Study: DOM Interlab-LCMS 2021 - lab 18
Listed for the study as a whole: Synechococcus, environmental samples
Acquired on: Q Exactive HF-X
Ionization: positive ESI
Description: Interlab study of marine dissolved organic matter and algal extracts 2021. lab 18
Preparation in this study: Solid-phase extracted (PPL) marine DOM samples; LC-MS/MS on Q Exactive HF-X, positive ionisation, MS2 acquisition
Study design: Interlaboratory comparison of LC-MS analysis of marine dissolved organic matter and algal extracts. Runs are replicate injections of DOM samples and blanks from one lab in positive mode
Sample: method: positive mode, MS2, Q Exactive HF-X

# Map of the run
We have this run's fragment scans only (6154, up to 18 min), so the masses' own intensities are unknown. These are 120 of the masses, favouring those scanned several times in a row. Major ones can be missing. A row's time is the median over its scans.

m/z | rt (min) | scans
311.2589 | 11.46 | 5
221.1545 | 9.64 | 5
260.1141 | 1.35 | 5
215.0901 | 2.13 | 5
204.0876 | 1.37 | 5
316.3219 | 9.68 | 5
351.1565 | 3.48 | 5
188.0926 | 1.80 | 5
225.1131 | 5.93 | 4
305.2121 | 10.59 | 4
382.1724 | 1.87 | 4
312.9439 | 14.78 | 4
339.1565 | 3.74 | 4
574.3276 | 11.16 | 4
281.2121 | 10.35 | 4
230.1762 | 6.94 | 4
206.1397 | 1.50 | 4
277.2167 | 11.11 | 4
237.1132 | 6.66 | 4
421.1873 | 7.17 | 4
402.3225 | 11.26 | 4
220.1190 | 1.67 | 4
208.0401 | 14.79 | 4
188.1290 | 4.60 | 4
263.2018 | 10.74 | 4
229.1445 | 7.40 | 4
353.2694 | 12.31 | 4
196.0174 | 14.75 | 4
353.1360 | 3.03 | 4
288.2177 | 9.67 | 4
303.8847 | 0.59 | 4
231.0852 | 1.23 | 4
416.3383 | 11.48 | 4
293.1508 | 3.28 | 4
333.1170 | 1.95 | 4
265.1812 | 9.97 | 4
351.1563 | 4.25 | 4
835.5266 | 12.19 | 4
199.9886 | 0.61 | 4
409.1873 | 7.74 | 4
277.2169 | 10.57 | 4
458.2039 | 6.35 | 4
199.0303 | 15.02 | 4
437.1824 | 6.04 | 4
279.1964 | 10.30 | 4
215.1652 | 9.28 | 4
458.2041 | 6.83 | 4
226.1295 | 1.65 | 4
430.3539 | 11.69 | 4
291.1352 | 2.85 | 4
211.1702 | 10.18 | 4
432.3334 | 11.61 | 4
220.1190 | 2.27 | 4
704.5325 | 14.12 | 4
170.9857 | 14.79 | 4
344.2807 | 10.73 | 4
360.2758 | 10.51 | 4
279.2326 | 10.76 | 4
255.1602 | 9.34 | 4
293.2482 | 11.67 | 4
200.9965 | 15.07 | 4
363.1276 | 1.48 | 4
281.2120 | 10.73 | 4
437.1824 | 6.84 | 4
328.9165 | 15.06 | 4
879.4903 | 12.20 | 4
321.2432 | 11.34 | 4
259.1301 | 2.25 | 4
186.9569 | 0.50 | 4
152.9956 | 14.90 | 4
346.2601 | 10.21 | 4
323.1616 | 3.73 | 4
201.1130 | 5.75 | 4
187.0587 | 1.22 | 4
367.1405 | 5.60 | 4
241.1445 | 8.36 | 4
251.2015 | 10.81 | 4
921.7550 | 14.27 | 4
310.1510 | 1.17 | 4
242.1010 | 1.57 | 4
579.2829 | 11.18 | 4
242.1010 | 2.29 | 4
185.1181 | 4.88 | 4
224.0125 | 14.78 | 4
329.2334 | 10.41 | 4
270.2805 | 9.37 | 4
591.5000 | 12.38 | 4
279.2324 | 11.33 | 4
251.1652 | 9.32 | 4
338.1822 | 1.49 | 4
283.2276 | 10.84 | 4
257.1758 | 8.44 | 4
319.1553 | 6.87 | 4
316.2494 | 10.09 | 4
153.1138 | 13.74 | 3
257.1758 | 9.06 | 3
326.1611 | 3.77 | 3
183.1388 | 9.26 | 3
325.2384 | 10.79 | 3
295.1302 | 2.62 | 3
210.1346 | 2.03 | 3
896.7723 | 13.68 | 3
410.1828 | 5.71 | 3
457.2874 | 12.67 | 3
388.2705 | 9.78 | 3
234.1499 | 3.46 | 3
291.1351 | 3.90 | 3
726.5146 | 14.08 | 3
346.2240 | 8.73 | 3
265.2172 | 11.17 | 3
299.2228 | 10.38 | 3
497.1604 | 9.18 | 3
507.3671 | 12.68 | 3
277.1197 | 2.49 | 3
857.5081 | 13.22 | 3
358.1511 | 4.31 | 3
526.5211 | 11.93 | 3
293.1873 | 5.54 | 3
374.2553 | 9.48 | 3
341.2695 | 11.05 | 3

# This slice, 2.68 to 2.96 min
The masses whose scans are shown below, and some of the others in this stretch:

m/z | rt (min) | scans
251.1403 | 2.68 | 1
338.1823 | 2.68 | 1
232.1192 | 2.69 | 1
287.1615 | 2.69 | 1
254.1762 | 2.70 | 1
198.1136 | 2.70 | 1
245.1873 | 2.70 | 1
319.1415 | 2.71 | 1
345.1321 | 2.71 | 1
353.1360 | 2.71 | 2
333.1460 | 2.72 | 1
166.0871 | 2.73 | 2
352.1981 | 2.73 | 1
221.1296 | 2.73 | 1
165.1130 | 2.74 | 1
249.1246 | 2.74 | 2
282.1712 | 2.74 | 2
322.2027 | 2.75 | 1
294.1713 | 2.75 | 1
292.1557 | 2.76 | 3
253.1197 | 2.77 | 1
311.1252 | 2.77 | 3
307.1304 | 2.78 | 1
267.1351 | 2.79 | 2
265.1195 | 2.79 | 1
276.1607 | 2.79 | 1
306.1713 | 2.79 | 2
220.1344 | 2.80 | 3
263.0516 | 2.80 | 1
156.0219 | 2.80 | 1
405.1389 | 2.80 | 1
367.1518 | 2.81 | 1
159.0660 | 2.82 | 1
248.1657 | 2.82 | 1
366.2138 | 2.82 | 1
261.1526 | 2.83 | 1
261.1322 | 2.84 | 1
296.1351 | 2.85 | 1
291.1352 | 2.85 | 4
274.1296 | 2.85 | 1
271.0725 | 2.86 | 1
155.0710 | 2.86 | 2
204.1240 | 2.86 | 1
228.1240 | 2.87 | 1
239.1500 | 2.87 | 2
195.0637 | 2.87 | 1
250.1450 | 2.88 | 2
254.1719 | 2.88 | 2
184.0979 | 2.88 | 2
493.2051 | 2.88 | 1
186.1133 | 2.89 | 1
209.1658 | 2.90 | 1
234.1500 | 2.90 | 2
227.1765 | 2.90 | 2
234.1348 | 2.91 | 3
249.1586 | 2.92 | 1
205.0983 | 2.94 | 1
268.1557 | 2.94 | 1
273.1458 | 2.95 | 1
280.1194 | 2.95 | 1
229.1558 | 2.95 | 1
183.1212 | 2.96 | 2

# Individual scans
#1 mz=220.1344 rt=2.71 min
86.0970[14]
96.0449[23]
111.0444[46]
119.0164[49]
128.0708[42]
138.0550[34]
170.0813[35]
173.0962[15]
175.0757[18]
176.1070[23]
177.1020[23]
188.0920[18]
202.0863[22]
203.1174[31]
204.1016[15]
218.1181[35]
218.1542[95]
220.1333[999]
Best ion formula, uncertain: C13H18NO2+. Estimated probability 0.58.
Assigned peaks:
  86.0970: C5H12N+ loss of C8H6O2
  96.0449: C5H6NO+ loss of C8H12O
  111.0444: C6H7O2+ loss of C7H11N
  128.0708: C6H10NO2+ loss of C7H8
  138.0550: C7H8NO2+ loss of C6H10
  173.0962: C12H13O+ loss of CH5NO
  175.0757: C11H11O2+ loss of C2H7N
  176.1070: C11H14NO+ loss of C2H4O
  204.1016: C12H14NO2+ loss of CH4
  220.1333: precursor

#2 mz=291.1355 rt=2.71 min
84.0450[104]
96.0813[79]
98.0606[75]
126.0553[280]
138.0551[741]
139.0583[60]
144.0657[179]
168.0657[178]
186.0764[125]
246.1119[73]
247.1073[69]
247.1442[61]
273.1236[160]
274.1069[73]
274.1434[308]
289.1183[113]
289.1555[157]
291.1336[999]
Best ion formula, uncertain: C15H19N2O4+. Estimated probability 0.84.
Assigned peaks:
  84.0450: C4H6NO+
  96.0813: C6H10N+ loss of C9H9NO4
  98.0606: C5H8NO+ loss of C10H11NO3
  126.0553: C6H8NO2+ loss of C9H11NO2
  138.0551: C7H8NO2+ loss of C8H11NO2
  144.0657: C6H10NO3+ loss of C9H9NO
  168.0657: C8H10NO3+ loss of C7H9NO
  186.0764: C8H12NO4+ loss of C7H7N
  246.1119: C14H16NO3+ loss of CH3NO
  247.1073: C13H15N2O3+ loss of C2H4O
  247.1442: C14H19N2O2+ loss of CO2
  273.1236: C15H17N2O3+ loss of H2O
  274.1069: C15H16NO4+ loss of NH3
  291.1336: precursor

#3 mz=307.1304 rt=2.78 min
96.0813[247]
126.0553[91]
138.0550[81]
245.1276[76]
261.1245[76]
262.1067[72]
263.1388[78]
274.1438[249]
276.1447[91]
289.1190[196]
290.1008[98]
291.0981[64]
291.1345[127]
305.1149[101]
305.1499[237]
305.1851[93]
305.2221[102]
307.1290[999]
Best ion formula, uncertain: C15H19N2O5+. A better scan would help confirm this. Estimated probability 0.78.
Assigned peaks:
  96.0813: C6H10N+
  126.0553: C6H8NO2+ loss of C9H11NO3
  138.0550: C7H8NO2+ loss of C8H11NO3
  245.1276: C14H17N2O2+ loss of CH2O3
  261.1245: C14H17N2O3+ loss of CH2O2
  262.1067: C14H16NO4+ loss of CH3NO
  263.1388: C14H19N2O3+ loss of CO2
  289.1190: C15H17N2O4+ loss of H2O
  291.0981: C14H15N2O5+ loss of CH4
  307.1290: precursor

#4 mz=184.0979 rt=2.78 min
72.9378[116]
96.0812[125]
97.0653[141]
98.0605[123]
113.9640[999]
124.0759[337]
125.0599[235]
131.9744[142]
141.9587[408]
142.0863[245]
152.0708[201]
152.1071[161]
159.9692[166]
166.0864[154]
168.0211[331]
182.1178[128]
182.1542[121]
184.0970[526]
Best ion formula, uncertain: C9H14NO3+.

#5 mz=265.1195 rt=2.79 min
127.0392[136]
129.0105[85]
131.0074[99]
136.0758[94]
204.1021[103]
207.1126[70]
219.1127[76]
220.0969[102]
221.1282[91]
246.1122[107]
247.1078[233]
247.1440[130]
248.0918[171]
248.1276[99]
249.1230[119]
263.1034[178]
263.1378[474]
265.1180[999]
Best ion formula, uncertain: C13H17N2O4+. Estimated probability 0.89.
Assigned peaks:
  127.0392: C6H7O3+ loss of C7H10N2O
  136.0758: C8H10NO+ loss of C5H7NO3
  204.1021: C12H14NO2+ loss of CH3NO2
  207.1126: C11H15N2O2+ loss of C2H2O2
  219.1127: C12H15N2O2+ loss of CH2O2
  220.0969: C12H14NO3+ loss of CH3NO
  221.1282: C12H17N2O2+ loss of CO2
  247.1078: C13H15N2O3+ loss of H2O
  248.0918: C13H14NO4+ loss of NH3
  265.1180: precursor

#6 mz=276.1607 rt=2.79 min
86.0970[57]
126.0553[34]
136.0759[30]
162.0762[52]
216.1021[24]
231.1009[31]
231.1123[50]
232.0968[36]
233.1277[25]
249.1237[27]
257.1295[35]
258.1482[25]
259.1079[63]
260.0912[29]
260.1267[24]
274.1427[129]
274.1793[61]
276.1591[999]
Best ion formula, uncertain: C16H22NO3+. This spectrum alone may not be enough to confirm it.

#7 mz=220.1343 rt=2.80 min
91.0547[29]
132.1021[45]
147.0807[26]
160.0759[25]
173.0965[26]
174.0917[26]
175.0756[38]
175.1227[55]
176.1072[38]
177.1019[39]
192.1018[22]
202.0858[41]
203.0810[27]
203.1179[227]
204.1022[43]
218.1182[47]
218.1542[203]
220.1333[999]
Best ion formula, uncertain: C13H18NO2+. A better scan would help confirm this.

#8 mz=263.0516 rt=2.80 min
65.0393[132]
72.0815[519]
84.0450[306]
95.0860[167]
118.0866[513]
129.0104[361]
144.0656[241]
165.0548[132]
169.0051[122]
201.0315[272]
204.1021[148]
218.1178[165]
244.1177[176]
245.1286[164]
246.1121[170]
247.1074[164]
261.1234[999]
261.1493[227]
By mass alone: 95.0860 C7H11+, 65.0393 C5H5+. No confident formula. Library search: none.

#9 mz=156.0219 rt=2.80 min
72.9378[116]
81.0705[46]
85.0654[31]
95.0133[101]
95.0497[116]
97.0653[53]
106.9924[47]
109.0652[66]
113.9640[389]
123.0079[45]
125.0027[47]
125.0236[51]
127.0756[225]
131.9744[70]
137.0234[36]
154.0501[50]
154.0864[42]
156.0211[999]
By mass alone: 95.0497 C6H7O+. No confident formula. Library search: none.

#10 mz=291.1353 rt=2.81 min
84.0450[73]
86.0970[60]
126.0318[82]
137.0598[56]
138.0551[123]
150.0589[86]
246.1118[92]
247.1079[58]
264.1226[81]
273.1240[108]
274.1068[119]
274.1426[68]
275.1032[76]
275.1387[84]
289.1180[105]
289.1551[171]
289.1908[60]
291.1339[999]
Best ion formula, uncertain: C15H19N2O4+. Estimated probability 0.82.
Assigned peaks:
  84.0450: C4H6NO+
  86.0970: C5H12N+
  126.0318: C6H6O3+•
  137.0598: C8H9O2+ loss of C7H10N2O2
  138.0551: C7H8NO2+ loss of C8H11NO2
  246.1118: C14H16NO3+ loss of CH3NO
  247.1079: C13H15N2O3+ loss of C2H4O
  264.1226: C14H18NO4+ loss of HCN
  273.1240: C15H17N2O3+ loss of H2O
  274.1068: C15H16NO4+ loss of NH3
  275.1032: C14H15N2O4+ loss of CH4
  291.1339: precursor

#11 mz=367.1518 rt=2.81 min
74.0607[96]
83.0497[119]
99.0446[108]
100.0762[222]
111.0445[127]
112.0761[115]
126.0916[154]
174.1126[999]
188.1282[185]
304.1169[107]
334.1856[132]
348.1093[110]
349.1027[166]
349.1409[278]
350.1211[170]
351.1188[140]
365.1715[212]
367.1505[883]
Best ion formula, uncertain: C17H23N2O7+. Estimated probability 0.81.
Assigned peaks:
  74.0607: C3H8NO+
  83.0497: C5H7O+
  99.0446: C5H7O2+
  100.0762: C5H10NO+
  111.0445: C6H7O2+
  112.0761: C6H10NO+
  126.0916: C7H12NO+
  174.1126: C8H16NO3+ loss of C9H7NO4
  188.1282: C9H18NO3+ loss of C8H5NO4
  304.1169: C16H18NO5+ loss of CH5NO2
  349.1409: C17H21N2O6+ loss of H2O
  351.1188: C16H19N2O7+ loss of CH4
  367.1505: precursor

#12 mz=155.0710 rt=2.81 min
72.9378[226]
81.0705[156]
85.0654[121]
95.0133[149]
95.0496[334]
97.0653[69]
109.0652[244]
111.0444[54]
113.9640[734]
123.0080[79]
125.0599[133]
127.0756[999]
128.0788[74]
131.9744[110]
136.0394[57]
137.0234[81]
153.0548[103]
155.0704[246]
Ion C8H11O3+, likely [M+H]+ of C8H10O3; structure open. Estimated probability 0.72.
Assigned peaks:
  81.0705: C6H9+ loss of C2H2O3
  85.0654: C5H9O+ loss of C3H2O2
  95.0133: C5H3O2+ loss of C3H8O
  95.0496: C6H7O+ loss of C2H4O2
  97.0653: C6H9O+ loss of C2H2O2
  109.0652: C7H9O+ loss of CH2O2
  111.0444: C6H7O2+ loss of C2H4O
  125.0599: C7H9O2+ loss of CH2O
  127.0756: C7H11O2+ loss of CO
  155.0704: precursor

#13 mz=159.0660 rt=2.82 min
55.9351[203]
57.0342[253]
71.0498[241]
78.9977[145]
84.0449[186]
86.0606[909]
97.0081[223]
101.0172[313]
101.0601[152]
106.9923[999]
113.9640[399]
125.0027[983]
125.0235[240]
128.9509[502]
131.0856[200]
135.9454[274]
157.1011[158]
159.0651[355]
Ion C7H11O4+, likely [M+H]+ of C7H10O4; structure open. Some main peaks are unassigned, so the spectrum may be mixed.

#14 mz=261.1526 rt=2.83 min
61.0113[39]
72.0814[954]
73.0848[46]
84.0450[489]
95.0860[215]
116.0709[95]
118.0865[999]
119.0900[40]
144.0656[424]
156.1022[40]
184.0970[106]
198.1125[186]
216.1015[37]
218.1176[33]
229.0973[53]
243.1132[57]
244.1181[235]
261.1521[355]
By mass alone: 118.0865 C5H12NO2+, 95.0860 C7H11+, 72.0814 C4H10N+. No confident formula. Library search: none.

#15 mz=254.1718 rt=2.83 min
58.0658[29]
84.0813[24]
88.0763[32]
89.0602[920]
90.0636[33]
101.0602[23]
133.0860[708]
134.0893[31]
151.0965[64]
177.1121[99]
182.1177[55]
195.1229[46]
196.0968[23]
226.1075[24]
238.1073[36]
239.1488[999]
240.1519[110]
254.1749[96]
By mass alone: 89.0602 C4H9O2+. Ranked ion formulas (unconfirmed): C9H24N3O5+ 0.09. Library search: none.

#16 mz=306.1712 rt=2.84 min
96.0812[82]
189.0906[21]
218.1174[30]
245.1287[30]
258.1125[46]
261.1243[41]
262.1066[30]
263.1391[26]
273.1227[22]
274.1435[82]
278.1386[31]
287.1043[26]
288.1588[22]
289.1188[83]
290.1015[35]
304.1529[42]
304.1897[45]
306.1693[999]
Best ion formula, uncertain: C17H24NO4+. Estimated probability 0.57.
Assigned peaks:
  96.0812: C6H10N+
  189.0906: C12H13O2+ loss of C5H11NO2
  218.1174: C13H16NO2+ loss of C4H8O2
  258.1125: C15H16NO3+
  262.1066: C14H16NO4+ loss of C3H8
  274.1435: C16H20NO3+ loss of CH4O
  278.1386: C15H20NO4+ loss of C2H4
  288.1588: C17H22NO3+ loss of H2O
  306.1693: precursor

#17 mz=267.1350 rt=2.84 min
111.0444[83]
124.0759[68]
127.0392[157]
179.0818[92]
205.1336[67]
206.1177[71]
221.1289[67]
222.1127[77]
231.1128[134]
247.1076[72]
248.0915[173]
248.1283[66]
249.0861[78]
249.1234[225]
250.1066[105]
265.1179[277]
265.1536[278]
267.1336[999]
Ion C13H19N2O4+, likely [M+H]+ of C13H18N2O4; structure open. Estimated probability 0.84.
Assigned peaks:
  111.0444: C6H7O2+ loss of C7H12N2O2
  124.0759: C7H10NO+ loss of C6H9NO3
  127.0392: C6H7O3+ loss of C7H12N2O
  179.0818: C9H11N2O2+ loss of C4H8O2
  205.1336: C12H17N2O+ loss of CH2O3
  206.1177: C12H16NO2+ loss of CH3NO2
  221.1289: C12H17N2O2+ loss of CH2O2
  222.1127: C12H16NO3+ loss of CH3NO
  231.1128: C13H15N2O2+ loss of 2 H2O
  249.1234: C13H17N2O3+ loss of H2O
  250.1066: C13H16NO4+ loss of NH3
  267.1336: precursor

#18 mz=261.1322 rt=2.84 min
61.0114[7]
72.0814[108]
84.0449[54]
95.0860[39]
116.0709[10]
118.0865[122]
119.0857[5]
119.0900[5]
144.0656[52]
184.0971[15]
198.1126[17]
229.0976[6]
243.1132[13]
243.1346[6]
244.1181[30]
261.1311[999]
Best ion formula, uncertain: C10H22NaO6+. Another ion of the same compound would help confirm this.

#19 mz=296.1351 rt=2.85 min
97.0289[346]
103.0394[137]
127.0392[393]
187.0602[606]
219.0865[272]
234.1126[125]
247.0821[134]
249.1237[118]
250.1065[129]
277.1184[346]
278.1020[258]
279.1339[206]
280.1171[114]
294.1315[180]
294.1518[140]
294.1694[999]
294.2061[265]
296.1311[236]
By mass alone: 103.0394 C4H7O3+. No confident formula. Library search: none.

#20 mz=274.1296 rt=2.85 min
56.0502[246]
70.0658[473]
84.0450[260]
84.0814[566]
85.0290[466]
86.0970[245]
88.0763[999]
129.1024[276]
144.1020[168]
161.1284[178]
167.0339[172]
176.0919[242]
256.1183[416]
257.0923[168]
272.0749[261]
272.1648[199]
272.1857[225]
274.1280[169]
The ion is best explained as C12H20NO6+.
Assigned peaks:
  56.0502: C3H6N+
  70.0658: C4H8N+
  84.0450: C4H6NO+ loss of C8H14O5
  84.0814: C5H10N+ loss of C7H10O6
  85.0290: C4H5O2+ loss of C8H15NO4
  86.0970: C5H12N+ loss of C7H8O6
  88.0763: C4H10NO+ loss of C8H10O5
  144.1020: C7H14NO2+ loss of C5H6O4
  176.0919: C7H14NO4+ loss of C5H6O2
  256.1183: C12H18NO5+ loss of H2O
  274.1280: precursor

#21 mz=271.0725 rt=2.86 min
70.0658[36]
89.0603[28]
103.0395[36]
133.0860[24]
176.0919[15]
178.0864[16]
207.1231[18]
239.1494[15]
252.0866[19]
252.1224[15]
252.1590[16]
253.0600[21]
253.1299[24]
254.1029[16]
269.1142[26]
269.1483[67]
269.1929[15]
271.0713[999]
By mass alone: 103.0395 C4H7O3+, 89.0603 C4H9O2+, 70.0658 C4H8N+. No confident formula. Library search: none.

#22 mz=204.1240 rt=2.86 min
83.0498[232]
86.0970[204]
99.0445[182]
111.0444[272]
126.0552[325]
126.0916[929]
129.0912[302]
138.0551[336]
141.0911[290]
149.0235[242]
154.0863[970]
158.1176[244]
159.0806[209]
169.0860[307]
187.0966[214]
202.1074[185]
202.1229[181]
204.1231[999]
Ion formula C9H18NO4+; adduct and structure open. Estimated probability 1.00.
Assigned peaks:
  83.0498: C5H7O+ loss of C4H11NO3
  86.0970: C5H12N+ loss of C4H6O4
  99.0445: C5H7O2+ loss of C4H11NO2
  111.0444: C6H7O2+
  126.0552: C6H8NO2+
  126.0916: C7H12NO+ loss of C2H6O3
  129.0912: C7H13O2+ loss of C2H5NO2
  138.0551: C7H8NO2+
  141.0911: C8H13O2+ loss of CH5NO2
  154.0863: C8H12NO2+
  158.1176: C8H16NO2+ loss of CH2O2
  169.0860: C9H13O3+ loss of H2O + NH3
  187.0966: C9H15O4+ loss of NH3
  204.1231: precursor

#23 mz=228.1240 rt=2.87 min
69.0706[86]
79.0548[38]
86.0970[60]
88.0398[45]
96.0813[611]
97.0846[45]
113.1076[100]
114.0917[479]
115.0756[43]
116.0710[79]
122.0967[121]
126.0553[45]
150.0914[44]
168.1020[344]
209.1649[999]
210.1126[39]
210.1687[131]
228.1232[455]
Ion formula C11H18NO4+; adduct and structure open. Estimated probability 1.00.
Assigned peaks:
  69.0706: C5H9+ loss of C6H9NO4
  86.0970: C5H12N+ loss of C6H6O4
  88.0398: C3H6NO2+ loss of C8H12O2
  96.0813: C6H10N+ loss of C5H8O4
  114.0917: C6H12NO+ loss of C5H6O3
  115.0756: C6H11O2+ loss of C5H7NO2
  116.0710: C5H10NO2+ loss of C6H8O2
  122.0967: C8H12N+ loss of C3H6O4
  126.0553: C6H8NO2+ loss of C5H10O2
  150.0914: C9H12NO+ loss of C2H6O3
  168.1020: C9H14NO2+ loss of C2H4O2
  228.1232: precursor

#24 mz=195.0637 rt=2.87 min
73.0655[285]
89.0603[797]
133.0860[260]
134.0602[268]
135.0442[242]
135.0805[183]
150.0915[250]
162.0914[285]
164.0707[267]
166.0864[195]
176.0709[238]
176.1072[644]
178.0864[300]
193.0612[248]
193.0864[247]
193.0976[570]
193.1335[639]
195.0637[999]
Ion formula C8H12NaO4+; adduct and structure open. Another ion of the same compound would help confirm this.

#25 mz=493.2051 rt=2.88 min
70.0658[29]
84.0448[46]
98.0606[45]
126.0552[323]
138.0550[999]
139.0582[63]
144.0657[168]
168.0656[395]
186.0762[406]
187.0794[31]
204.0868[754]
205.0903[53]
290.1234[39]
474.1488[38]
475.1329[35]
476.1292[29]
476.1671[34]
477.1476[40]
Ion C20H33N2O12+, likely [M+H]+ of C20H32N2O12; structure open. Estimated probability 0.92. Class: Organooxygen compounds.
Assigned peaks:
  84.0448: C4H6NO+
  98.0606: C5H8NO+
  126.0552: C6H8NO2+
  138.0550: C7H8NO2+
  144.0657: C6H10NO3+
  168.0656: C8H10NO3+
  186.0762: C8H12NO4+
  204.0868: C8H14NO5+

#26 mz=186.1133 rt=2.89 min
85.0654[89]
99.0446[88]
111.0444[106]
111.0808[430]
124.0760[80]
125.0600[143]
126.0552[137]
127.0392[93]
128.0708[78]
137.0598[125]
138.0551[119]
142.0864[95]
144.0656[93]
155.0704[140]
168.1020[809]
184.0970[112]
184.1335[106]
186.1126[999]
Ion formula C9H16NO3+; adduct and structure open. Estimated probability 0.99.
Assigned peaks:
  85.0654: C5H9O+ loss of C4H7NO2
  99.0446: C5H7O2+ loss of C4H9NO
  111.0444: C6H7O2+ loss of C3H9NO
  111.0808: C7H11O+ loss of C2H5NO2
  124.0760: C7H10NO+ loss of C2H6O2
  125.0600: C7H9O2+ loss of C2H7NO
  126.0552: C6H8NO2+ loss of C3H8O
  127.0392: C6H7O3+ loss of C3H9N
  128.0708: C6H10NO2+ loss of C3H6O
  137.0598: C8H9O2+
  138.0551: C7H8NO2+
  142.0864: C7H12NO2+ loss of C2H4O
  144.0656: C6H10NO3+ loss of C3H6
  155.0704: C8H11O3+ loss of CH5N
  168.1020: C9H14NO2+ loss of H2O
  186.1126: precursor

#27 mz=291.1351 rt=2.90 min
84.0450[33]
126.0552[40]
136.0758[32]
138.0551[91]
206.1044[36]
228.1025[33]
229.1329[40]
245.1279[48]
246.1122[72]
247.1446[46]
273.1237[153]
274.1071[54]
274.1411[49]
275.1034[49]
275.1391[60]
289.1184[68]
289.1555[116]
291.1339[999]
Ion formula C15H19N2O4+; adduct and structure open. Estimated probability 0.99.
Assigned peaks:
  84.0450: C4H6NO+
  126.0552: C6H8NO2+ loss of C9H11NO2
  136.0758: C8H10NO+ loss of C7H9NO3
  138.0551: C7H8NO2+ loss of C8H11NO2
  206.1044: C11H14N2O2+•
  228.1025: C14H14NO2+ loss of CH5NO2
  229.1329: C14H17N2O+ loss of CH2O3
  245.1279: C14H17N2O2+ loss of CH2O2
  246.1122: C14H16NO3+ loss of CH3NO
  247.1446: C14H19N2O2+ loss of CO2
  273.1237: C15H17N2O3+ loss of H2O
  274.1071: C15H16NO4+ loss of NH3
  275.1034: C14H15N2O4+ loss of CH4
  291.1339: precursor

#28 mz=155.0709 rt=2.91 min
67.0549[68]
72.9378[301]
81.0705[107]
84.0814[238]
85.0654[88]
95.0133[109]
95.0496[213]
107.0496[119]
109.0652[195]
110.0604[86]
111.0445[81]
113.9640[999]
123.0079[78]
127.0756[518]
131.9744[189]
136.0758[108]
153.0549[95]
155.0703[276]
Neutral losses: CO to 127.0756, CH2O2 to 109.0652, C2H4O2 to 95.0496, C2H2O3 to 81.0705. By mass alone: 111.0445 C6H7O2+, 110.0604 C6H8NO+, 109.0652 C7H9O+, 107.0496 C7H7O+, 95.0496 C6H7O+, 95.0133 C5H3O2+, 85.0654 C5H9O+, 81.0705 C6H9+, 67.0549 C5H7+. No confident formula. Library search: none.

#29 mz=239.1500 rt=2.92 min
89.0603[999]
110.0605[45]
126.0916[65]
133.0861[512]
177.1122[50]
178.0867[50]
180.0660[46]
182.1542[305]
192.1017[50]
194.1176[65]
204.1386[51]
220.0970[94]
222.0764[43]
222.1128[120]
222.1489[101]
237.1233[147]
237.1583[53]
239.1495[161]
Tentatively pentaethylene glycol, OCCOCCOCCOCCOCCO or a related isomer (C10H22O6, [M+H]+). Estimated probability 0.64.
Assigned peaks:
  89.0603: C4H9O2+ loss of C6H14O4
  133.0861: C6H13O3+ loss of C4H10O3
  177.1122: C8H17O4+ loss of C2H6O2
  239.1495: precursor
Ranked candidates for C10H22O6 [M+H]+:
  pentaethylene glycol, OCCOCCOCCOCCOCCO, p=0.43
  none of these, p=0.57

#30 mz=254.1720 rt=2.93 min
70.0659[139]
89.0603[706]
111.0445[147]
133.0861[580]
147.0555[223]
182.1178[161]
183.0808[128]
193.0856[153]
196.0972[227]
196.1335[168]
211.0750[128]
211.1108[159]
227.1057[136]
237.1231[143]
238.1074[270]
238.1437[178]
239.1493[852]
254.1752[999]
By mass alone: 89.0603 C4H9O2+, 70.0659 C4H8N+. No confident formula. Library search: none.

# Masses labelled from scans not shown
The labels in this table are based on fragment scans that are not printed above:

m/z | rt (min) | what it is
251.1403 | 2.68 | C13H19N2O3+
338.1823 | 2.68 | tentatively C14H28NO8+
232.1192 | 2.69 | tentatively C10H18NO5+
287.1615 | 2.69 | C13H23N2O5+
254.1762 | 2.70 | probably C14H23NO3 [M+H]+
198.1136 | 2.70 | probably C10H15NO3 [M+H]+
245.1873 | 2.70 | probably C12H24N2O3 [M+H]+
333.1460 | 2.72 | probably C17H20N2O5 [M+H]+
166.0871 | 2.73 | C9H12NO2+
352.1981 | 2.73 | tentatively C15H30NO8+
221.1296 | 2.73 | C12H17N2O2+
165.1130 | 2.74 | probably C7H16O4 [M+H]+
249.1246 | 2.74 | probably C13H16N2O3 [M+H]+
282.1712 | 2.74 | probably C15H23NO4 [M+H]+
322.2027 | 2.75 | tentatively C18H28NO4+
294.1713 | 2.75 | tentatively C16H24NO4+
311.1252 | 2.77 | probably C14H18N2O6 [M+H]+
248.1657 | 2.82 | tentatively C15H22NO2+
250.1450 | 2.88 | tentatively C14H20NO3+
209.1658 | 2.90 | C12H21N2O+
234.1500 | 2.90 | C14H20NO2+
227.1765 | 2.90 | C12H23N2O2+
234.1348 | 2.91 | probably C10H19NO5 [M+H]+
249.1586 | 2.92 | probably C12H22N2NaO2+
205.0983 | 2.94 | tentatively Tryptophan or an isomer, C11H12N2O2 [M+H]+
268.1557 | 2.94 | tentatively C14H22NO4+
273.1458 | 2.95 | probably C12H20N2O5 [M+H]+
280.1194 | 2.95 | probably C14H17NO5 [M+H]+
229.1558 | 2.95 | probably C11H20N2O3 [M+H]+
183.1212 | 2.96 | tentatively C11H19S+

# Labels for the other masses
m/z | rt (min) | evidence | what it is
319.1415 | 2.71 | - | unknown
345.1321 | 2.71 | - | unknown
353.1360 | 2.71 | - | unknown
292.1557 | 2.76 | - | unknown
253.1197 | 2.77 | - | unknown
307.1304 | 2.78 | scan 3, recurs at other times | tentatively C15H19N2O5+ (perhaps background, or a peak's tail)
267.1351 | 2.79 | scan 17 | probably C13H18N2O4 [M+H]+
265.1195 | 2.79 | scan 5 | tentatively C13H17N2O4+
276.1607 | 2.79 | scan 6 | tentatively C16H22NO3+
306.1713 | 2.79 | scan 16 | tentatively C17H24NO4+
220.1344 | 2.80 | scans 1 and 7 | tentatively C13H18NO2+
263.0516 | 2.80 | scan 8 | unknown
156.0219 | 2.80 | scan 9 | unknown
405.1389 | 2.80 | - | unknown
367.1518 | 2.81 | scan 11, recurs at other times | tentatively C17H23N2O7+ (perhaps background, or a peak's tail)
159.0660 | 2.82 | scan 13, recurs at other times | probably C7H10O4 [M+H]+ (the spectrum may be mixed) (perhaps background, or a peak's tail)
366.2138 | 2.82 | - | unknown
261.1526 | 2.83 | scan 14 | unknown
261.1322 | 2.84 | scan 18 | tentatively C10H22NaO6+
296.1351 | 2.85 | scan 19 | unknown
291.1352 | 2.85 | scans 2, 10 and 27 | tentatively C15H19N2O4+
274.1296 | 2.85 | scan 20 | C12H20NO6+
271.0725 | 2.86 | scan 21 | unknown
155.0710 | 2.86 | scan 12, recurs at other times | probably C8H10O3 [M+H]+ (perhaps background, or a peak's tail)
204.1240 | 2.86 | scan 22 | C9H18NO4+
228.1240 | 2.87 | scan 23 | C11H18NO4+
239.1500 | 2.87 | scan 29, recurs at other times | tentatively pentaethylene glycol or an isomer, C10H22O6 [M+H]+, usually a lab contaminant (perhaps background, or a peak's tail)
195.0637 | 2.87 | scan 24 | probably C8H12NaO4+
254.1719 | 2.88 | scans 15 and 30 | unknown
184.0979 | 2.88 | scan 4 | tentatively C9H14NO3+
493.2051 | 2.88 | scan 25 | probably C20H32N2O12 [M+H]+
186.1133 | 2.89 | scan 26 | C9H16NO3+